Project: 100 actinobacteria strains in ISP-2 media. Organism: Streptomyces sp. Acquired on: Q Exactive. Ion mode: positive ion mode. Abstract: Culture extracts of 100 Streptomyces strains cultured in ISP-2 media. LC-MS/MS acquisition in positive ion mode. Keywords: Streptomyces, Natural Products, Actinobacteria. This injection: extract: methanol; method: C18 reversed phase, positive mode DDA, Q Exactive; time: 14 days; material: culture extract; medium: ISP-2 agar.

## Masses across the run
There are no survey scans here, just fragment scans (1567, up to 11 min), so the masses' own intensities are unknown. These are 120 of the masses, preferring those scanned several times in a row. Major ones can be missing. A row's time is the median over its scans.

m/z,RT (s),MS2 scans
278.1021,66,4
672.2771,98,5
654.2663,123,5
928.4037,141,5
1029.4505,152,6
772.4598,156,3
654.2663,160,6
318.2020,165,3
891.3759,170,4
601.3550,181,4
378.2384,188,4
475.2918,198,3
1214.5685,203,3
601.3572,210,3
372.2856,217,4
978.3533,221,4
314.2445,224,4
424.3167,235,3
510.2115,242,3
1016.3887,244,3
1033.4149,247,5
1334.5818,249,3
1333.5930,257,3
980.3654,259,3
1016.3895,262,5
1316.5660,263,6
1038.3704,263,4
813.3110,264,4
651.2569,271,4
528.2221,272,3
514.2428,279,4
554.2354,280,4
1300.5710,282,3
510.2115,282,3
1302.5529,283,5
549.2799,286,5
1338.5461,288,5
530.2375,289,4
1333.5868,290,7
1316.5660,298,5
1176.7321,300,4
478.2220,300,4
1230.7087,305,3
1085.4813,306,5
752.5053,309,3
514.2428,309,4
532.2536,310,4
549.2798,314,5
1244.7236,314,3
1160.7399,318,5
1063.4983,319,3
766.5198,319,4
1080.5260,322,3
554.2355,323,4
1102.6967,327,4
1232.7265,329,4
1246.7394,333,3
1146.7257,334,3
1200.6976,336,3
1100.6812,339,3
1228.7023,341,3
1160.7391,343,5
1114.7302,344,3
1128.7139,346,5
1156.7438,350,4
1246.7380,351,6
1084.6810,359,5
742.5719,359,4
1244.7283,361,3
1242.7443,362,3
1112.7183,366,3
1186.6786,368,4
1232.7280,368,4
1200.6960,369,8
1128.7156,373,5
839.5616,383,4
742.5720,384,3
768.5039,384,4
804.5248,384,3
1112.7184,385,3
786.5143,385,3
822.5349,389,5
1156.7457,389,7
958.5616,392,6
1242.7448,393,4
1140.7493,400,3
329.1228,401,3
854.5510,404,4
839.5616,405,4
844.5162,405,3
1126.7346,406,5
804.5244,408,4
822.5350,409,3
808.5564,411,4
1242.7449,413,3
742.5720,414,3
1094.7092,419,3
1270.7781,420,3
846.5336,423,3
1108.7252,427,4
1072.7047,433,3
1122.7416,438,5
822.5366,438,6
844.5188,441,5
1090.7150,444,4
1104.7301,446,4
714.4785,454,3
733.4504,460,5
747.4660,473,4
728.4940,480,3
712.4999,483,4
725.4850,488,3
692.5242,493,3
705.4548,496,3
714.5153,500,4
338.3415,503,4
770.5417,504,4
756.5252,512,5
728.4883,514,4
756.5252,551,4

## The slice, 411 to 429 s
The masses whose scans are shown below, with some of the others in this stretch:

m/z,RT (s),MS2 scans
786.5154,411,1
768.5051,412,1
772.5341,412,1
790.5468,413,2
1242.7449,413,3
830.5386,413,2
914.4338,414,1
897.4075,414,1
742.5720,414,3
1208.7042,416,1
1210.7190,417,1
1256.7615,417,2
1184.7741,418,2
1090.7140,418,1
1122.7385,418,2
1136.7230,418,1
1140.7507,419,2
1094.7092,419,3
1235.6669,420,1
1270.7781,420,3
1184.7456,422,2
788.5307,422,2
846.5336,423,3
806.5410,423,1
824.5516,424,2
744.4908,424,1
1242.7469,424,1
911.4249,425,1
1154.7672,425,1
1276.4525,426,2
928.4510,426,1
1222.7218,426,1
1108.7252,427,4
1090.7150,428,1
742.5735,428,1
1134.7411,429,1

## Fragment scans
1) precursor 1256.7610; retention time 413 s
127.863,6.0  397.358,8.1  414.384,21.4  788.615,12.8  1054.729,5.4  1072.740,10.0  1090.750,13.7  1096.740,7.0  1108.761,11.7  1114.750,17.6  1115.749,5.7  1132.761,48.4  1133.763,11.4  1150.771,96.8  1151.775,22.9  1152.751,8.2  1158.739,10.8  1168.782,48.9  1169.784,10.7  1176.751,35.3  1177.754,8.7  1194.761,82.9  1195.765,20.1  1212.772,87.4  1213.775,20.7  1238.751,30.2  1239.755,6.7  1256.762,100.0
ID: Mass differences fit H2O to 1238.751, CO2 to 1212.772.

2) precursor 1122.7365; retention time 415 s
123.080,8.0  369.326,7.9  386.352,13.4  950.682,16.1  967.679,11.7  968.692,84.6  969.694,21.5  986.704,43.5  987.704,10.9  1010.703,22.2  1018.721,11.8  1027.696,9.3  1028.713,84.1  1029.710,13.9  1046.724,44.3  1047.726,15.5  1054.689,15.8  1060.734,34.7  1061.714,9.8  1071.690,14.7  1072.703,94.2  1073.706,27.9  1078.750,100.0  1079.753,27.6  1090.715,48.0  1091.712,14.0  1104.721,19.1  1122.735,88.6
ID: Tentative composition C60H104N3O16+. This ion alone may not settle the call. (p = 0.69).
Peaks:
123.080 = C8H11O+
369.326 = C25H41N2+
386.352 = C25H44N3+
968.692 = C56H94N3O10+
986.704 = C56H96N3O11+
1010.703 = C58H96N3O11+
1018.721 = C58H100NO13+
1028.713 = C58H98N3O12+ loss of C2H6O4
1029.710 = C56H101O16+ loss of C4H3N3
1046.724 = C58H100N3O13+ loss of C2H4O3
1054.689 = C56H98N2O16+•
1072.703 = C59H98N3O14+
1078.750 = C59H104N3O14+ loss of CO2
1090.715 = C59H100N3O15+ loss of CH4O
1122.735 = C60H104N3O16+ precursor

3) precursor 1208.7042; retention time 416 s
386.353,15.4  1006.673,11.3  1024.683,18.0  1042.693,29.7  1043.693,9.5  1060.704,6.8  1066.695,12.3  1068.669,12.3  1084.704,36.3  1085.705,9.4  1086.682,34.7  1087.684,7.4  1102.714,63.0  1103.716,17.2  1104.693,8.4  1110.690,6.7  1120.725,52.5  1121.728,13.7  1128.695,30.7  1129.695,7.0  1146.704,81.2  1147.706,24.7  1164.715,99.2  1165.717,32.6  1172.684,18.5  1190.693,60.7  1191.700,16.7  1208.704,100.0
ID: Mass differences fit H2O to 1190.693, 2 H2O to 1172.684, CO2 to 1164.715.

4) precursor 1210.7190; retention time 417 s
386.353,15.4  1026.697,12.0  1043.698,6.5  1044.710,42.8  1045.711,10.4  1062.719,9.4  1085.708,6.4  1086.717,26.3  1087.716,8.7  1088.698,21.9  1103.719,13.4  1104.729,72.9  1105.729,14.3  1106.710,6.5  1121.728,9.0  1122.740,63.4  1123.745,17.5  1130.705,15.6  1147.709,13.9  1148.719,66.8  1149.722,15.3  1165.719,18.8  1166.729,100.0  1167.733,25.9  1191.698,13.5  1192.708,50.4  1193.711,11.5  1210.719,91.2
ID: Tentative composition C62H104N3O20+. This ion alone may not settle the call. (p = 0.83).
Peaks:
386.353 = C25H44N3+
1026.697 = C58H96N3O12+
1043.698 = C55H99N2O16+
1044.710 = C58H98N3O13+
1062.719 = C58H100N3O14+
1085.708 = C57H101N2O17+
1086.717 = C60H100N3O14+
1088.698 = C59H98N3O15+
1104.729 = C60H102N3O15+
1105.729 = C61H103NO16+•
1106.710 = C59H100N3O16+
1122.740 = C60H104N3O16+ loss of C2O4
1130.705 = C58H102N2O19+•
1148.719 = C61H102N3O17+ loss of CH2O3
1166.729 = C61H104N3O18+ loss of CO2
1192.708 = C62H102N3O19+ loss of H2O
1210.719 = C62H104N3O20+ precursor

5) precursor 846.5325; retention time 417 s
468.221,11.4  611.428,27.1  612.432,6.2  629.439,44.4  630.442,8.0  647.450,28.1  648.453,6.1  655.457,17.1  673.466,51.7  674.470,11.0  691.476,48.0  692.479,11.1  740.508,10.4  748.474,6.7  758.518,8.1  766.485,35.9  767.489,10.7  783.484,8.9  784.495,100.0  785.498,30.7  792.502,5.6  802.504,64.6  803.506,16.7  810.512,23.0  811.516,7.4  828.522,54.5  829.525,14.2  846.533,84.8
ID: Mass differences fit H2O to 828.522, 2 H2O to 810.512.

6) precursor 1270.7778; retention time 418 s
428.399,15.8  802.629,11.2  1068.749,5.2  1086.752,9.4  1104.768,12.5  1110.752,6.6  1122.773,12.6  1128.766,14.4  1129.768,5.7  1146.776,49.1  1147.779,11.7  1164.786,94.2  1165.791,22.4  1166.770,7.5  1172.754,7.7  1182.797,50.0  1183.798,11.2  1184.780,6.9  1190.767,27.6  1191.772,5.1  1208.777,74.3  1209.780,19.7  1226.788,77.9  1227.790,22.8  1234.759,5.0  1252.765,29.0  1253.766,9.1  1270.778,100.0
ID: Mass differences fit H2O to 1252.765, CO2 to 1226.788.

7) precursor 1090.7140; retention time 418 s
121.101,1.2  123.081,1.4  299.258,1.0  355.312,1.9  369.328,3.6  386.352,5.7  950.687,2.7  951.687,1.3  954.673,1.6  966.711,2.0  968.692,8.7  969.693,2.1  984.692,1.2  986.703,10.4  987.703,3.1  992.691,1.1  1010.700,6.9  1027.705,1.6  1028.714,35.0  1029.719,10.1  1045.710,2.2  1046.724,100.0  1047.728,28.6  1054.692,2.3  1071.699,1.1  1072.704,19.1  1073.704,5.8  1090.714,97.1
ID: Mass differences fit H2O to 1072.704, CO2 to 1046.724.

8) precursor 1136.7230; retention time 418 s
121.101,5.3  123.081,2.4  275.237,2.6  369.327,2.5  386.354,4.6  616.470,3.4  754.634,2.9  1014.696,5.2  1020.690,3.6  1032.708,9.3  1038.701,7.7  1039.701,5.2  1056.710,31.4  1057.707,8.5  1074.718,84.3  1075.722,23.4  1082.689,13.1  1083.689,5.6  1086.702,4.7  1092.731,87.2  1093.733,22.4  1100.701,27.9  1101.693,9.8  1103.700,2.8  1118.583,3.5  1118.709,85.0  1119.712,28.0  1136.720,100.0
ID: Mass differences fit 2 H2O to 1100.701, 3 H2O to 1082.689. Low-mass fragments fit 121.101 C9H13+.

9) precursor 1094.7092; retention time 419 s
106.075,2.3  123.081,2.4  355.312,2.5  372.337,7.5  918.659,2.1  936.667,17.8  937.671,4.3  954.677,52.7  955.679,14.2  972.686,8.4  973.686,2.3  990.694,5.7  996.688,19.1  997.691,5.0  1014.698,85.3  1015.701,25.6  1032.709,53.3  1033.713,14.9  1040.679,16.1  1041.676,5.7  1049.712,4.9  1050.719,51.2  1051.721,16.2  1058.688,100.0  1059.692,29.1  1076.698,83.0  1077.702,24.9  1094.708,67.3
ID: C58H100N3O16+; most likely C58H99N3O16 as [M+H]+. No structure assigned. (p = 0.92).
Peaks:
372.337 = C24H42N3+
936.667 = C55H90N3O9+
954.677 = C55H92N3O10+
972.686 = C55H94N3O11+
996.688 = C57H94N3O11+
1014.698 = C57H96N3O12+ loss of CH4O4
1032.709 = C57H98N3O13+ loss of CH2O3
1040.679 = C58H94N3O13+ loss of 3 H2O
1050.719 = C57H100N3O14+ loss of CO2
1058.688 = C58H96N3O14+ loss of 2 H2O
1076.698 = C58H98N3O15+ loss of H2O
1094.708 = C58H100N3O16+ precursor

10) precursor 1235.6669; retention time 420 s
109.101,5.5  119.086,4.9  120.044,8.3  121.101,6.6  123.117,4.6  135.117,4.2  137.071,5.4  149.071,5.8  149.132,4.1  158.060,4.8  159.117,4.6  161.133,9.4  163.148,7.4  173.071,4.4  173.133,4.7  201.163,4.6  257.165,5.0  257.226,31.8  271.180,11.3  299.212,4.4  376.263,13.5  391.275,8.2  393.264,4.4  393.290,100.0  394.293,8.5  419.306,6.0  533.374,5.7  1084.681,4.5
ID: Low-mass fragments fit 163.148 C12H19+, 161.133 C12H17+, 137.071 C7H9N2O+, 121.101 C9H13+, 109.101 C8H13+.

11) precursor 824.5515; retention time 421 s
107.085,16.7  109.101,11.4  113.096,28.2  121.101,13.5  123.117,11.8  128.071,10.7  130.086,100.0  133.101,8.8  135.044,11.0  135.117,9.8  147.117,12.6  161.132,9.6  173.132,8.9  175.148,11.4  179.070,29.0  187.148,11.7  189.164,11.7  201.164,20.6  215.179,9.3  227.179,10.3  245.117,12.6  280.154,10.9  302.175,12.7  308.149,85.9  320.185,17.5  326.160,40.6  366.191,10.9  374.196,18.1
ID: Low-mass fragments fit 173.132 C13H17+, 161.132 C12H17+, 147.117 C11H15+, 135.117 C10H15+, 133.101 C10H13+, 130.086 C6H12NO2+, 128.071 C6H10NO2+, 123.117 C9H15+, 121.101 C9H13+, 113.096 C7H13O+, 109.101 C8H13+, 107.085 C8H11+.

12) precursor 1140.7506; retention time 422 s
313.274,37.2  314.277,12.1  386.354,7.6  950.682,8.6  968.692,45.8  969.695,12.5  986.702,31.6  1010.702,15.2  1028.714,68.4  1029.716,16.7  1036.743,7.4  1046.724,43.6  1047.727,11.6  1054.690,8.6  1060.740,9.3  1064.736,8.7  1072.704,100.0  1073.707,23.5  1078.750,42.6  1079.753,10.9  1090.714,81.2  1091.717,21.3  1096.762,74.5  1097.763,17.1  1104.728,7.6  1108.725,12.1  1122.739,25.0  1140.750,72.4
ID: Tentatively CN=C(N)NCCCC=CCCCC(C)CC(C)C1OC(=O)C(C)C(O)C=CC(C)C(O)CC(O)C(C)C(O)CCC(C)C(O)CC2(OC)CC(O)CC(CC(OC(=O)CC(=O)O)CC(O)CC(O)C(C)C(O)C=CC=CC1C)O2 or a related isomer (C60H105N3O17, [M+H]+). (p = 0.52).
Peaks:
313.274 = C19H37O3+
986.702 = C56H96N3O11+
1010.702 = C58H96N3O11+
1028.714 = C58H98N3O12+
1036.743 = C57H102N3O13+
1046.724 = C58H100N3O13+ loss of C2H6O4
1060.740 = C59H102N3O13+ loss of CH4O4
1064.736 = C58H102N3O14+ loss of C2H4O3
1072.704 = C59H98N3O14+
1078.750 = C59H104N3O14+ loss of CH2O3
1090.714 = C59H100N3O15+
1096.762 = C59H106N3O15+ loss of CO2
1104.728 = C60H102N3O15+ loss of 2 H2O
1108.725 = C59H102N3O16+ loss of CH4O
1122.739 = C60H104N3O16+ loss of H2O
1140.750 = C60H106N3O17+ precursor
Chance of each structure for C60H105N3O17 [M+H]+:
CN=C(N)NCCCC=CCCCC(C)CC(C)C1OC(=O)C(C)C(O)C=CC(C)C(O)CC(O)C(C)C(O)CCC(C)C(O)CC2(OC)CC(O)CC(CC(OC(=O)CC(=O)O)CC(O)CC(O)C(C)C(O)C=CC=CC1C)O2 (10%)
something else (90%)

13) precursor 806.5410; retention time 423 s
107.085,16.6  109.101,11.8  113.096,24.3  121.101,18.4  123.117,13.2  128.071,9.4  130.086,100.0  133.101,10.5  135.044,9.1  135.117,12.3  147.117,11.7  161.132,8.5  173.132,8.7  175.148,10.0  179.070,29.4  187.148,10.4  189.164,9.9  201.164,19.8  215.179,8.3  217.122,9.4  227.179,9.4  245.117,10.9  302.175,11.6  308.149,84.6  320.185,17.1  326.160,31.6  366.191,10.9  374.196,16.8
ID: Tentative composition C45H76NO11+. (p = 0.62).
Peaks:
107.085 = C8H11+
109.101 = C8H13+
113.096 = C7H13O+
121.101 = C9H13+
123.117 = C9H15+
133.101 = C10H13+
135.044 = C8H7O2+
135.117 = C10H15+
147.117 = C11H15+
161.132 = C12H17+
173.132 = C13H17+
175.148 = C13H19+
179.070 = C10H11O3+
187.148 = C14H19+
189.164 = C14H21+
201.164 = C15H21+
215.179 = C16H23+
217.122 = C14H17O2+
227.179 = C17H23+
245.117 = C15H17O3+
302.175 = C18H24NO3+
308.149 = C16H22NO5+
320.185 = C18H26NO4+
326.160 = C16H24NO6+
366.191 = C19H28NO6+
374.196 = C21H28NO5+

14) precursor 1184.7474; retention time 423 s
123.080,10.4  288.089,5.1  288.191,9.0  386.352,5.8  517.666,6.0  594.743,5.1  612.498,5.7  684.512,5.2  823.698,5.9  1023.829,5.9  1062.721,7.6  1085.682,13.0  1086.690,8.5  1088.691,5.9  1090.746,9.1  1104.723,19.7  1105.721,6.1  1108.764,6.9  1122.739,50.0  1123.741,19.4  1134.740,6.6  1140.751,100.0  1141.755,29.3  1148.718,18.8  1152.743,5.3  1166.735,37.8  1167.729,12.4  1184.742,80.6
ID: Mass differences fit H2O to 1166.735. Low-mass fragments fit 123.080 C8H11O+.

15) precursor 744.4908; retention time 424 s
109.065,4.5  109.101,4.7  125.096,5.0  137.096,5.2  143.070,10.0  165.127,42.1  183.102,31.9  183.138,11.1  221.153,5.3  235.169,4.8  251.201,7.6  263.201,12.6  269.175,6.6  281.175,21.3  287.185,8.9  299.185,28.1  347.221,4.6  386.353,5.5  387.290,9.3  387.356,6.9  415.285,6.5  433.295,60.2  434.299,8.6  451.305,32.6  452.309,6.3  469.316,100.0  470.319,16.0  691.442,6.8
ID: Low-mass fragments fit 165.127 C11H17O+, 143.070 C7H11O3+, 137.096 C9H13O+, 125.096 C8H13O+.

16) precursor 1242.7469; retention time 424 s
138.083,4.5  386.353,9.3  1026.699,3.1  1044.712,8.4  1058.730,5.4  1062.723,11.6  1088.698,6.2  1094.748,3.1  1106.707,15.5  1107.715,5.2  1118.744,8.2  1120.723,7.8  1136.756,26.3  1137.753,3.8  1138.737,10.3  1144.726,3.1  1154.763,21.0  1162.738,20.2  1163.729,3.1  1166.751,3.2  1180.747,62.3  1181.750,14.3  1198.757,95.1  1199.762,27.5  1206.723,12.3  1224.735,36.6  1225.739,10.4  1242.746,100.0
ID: Mass differences fit H2O to 1224.735, 2 H2O to 1206.723, CO2 to 1198.757.

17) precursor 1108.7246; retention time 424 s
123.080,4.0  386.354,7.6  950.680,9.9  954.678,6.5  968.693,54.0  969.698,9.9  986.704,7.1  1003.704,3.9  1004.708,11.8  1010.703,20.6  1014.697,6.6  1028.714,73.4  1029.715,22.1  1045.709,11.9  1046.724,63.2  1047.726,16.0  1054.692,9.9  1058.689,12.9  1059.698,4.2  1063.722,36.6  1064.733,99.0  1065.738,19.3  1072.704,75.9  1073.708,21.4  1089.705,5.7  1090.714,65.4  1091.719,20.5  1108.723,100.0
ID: Mass differences fit H2O to 1090.714, 2 H2O to 1072.704, CO2 to 1064.733, 3 H2O to 1054.692.

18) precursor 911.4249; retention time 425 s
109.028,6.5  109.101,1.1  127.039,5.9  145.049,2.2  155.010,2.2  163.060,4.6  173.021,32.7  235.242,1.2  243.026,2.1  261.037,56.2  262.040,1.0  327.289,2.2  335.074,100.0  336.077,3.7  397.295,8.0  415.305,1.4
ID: Tentative composition C38H72O22P+. (p = 0.68).
Peaks:
109.028 = C6H5O2+
127.039 = C6H7O3+
163.060 = C6H11O5+
173.021 = C3H10O6P+
261.037 = C6H14O9P+
335.074 = C9H20O11P+
397.295 = C23H41O5+
Chance of each structure for C38H71O22P [M+H]+:
LPIM2(17:0/0:0), CCCCCCCCCCCCCCCCC(=O)OCC(O)COP(=O)(O)OC1C(OC2OC(CO)C(O)C(O)C2O)C(O)C(O)C(O)C1OC1OC(CO)C(O)C(O)C1O (44%)
something else (56%)

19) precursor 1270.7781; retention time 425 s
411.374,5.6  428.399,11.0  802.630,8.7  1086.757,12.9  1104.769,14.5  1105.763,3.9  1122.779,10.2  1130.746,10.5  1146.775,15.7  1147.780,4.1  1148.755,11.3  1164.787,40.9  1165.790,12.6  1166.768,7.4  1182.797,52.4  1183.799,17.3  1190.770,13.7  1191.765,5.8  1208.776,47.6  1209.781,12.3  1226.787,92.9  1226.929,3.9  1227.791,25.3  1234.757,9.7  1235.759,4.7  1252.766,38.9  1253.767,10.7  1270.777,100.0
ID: Mass differences fit H2O to 1252.766, 2 H2O to 1234.757, CO2 to 1226.787.

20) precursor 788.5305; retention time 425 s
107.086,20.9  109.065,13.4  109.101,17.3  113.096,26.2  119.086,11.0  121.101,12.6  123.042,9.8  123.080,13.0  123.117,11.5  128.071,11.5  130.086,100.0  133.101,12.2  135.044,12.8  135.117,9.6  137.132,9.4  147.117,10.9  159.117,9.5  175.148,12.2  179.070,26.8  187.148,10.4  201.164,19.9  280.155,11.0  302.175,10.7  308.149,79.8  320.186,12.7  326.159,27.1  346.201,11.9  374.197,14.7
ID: Tentative composition C45H74NO10+. (p = 0.63).
Peaks:
107.086 = C8H11+
109.065 = C7H9O+
109.101 = C8H13+
113.096 = C7H13O+
119.086 = C9H11+
121.101 = C9H13+
123.080 = C8H11O+
123.117 = C9H15+
128.071 = C6H10NO2+
130.086 = C6H12NO2+
133.101 = C10H13+
135.044 = C8H7O2+
135.117 = C10H15+
137.132 = C10H17+
147.117 = C11H15+
159.117 = C12H15+
175.148 = C13H19+
179.070 = C10H11O3+
187.148 = C14H19+
201.164 = C15H21+
280.155 = C15H22NO4+
302.175 = C18H24NO3+
308.149 = C16H22NO5+
320.186 = C18H26NO4+
326.159 = C16H24NO6+
346.201 = C20H28NO4+
374.197 = C21H28NO5+

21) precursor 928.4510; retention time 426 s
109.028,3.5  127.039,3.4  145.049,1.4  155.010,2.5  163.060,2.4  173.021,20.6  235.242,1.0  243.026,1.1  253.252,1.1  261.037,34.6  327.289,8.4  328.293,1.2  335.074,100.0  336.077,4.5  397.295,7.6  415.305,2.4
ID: Tentative composition C38H75NO22P+. (p = 0.68).
Peaks:
173.021 = C3H10O6P+
261.037 = C6H14O9P+
327.289 = C20H39O3+
335.074 = C9H20O11P+
397.295 = C23H41O5+
Chance of each structure for C38H71O22P [M+NH4]+:
LPIM2(17:0/0:0), CCCCCCCCCCCCCCCCC(=O)OCC(O)COP(=O)(O)OC1C(OC2OC(CO)C(O)C(O)C2O)C(O)C(O)C(O)C1OC1OC(CO)C(O)C(O)C1O (48%)
something else (52%)

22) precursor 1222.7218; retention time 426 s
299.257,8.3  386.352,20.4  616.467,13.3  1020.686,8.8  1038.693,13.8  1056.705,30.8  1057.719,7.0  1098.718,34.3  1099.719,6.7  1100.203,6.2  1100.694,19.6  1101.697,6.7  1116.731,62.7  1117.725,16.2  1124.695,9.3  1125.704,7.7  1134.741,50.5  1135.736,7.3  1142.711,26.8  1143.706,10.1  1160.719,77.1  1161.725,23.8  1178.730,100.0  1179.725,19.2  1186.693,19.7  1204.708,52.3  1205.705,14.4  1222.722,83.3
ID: Mass differences fit CO2 to 1178.730.

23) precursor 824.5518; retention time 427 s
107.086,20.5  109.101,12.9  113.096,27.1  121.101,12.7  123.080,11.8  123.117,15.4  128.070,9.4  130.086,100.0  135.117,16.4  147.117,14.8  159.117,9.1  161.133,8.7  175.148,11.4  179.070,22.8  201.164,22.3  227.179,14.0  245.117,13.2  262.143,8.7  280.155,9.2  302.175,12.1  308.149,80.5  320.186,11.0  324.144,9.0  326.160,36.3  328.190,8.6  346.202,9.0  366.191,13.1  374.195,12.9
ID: Low-mass fragments fit 161.133 C12H17+, 159.117 C12H15+, 147.117 C11H15+, 135.117 C10H15+, 130.086 C6H12NO2+, 128.070 C6H10NO2+, 123.117 C9H15+, 123.080 C8H11O+, 121.101 C9H13+, 113.096 C7H13O+, 109.101 C8H13+, 107.086 C8H11+.

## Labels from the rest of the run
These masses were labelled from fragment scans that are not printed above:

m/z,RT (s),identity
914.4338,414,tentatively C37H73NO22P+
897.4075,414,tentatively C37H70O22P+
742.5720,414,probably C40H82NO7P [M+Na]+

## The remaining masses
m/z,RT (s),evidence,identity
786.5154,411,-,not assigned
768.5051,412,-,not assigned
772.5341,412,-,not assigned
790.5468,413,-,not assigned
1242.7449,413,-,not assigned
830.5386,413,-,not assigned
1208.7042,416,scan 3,not assigned
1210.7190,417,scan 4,tentatively C62H104N3O20+
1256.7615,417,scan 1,not assigned
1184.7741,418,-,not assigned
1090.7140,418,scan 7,not assigned
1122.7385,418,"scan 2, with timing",probably [M+H-H2O]+ of the molecule that gives 1140.7507 (C60H105N3O17)
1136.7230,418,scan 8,not assigned
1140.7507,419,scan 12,"tentatively CN=C(N)NCCCC=CCCCC(C)CC(C)C1OC(=O)C(C)C(O)C=CC(C)C(O)CC(O)C(C)C(O)CCC(C)C(O)CC2(OC)CC(O)CC(CC(OC(=O)CC(=O)O)CC(O)CC(O)C(C)C(O)C=CC=CC1C)O2 or an isomer, C60H105N3O17 [M+H]+"
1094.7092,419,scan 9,probably C58H99N3O16 [M+H]+
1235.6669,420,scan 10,not assigned
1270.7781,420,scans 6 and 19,not assigned
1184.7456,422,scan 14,not assigned
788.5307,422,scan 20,tentatively C45H74NO10+
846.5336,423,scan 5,not assigned
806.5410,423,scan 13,tentatively C45H76NO11+
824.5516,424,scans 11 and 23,not assigned
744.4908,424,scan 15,not assigned
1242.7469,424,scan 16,not assigned
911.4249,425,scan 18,tentatively C38H72O22P+
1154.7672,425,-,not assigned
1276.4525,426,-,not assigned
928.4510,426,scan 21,tentatively C38H75NO22P+
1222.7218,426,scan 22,not assigned
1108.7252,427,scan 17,not assigned
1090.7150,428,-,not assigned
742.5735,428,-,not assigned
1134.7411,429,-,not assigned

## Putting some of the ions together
- At 419 s, 2 masses probably come from one molecule, tentatively CN=C(N)NCCCC=CCCCC(C)CC(C)C1OC(=O)C(C)C(O)C=CC(C)C(O)CC(O)C(C)C(O)CCC(C)C(O)CC2(OC)CC(O)CC(CC(OC(=O)CC(=O)O)CC(O)CC(O)C(C)C(O)C=CC=CC1C)O2 or an isomer (C60H105N3O17): 1140.7507 [M+H]+ and 1122.7385 [M+H-H2O]+.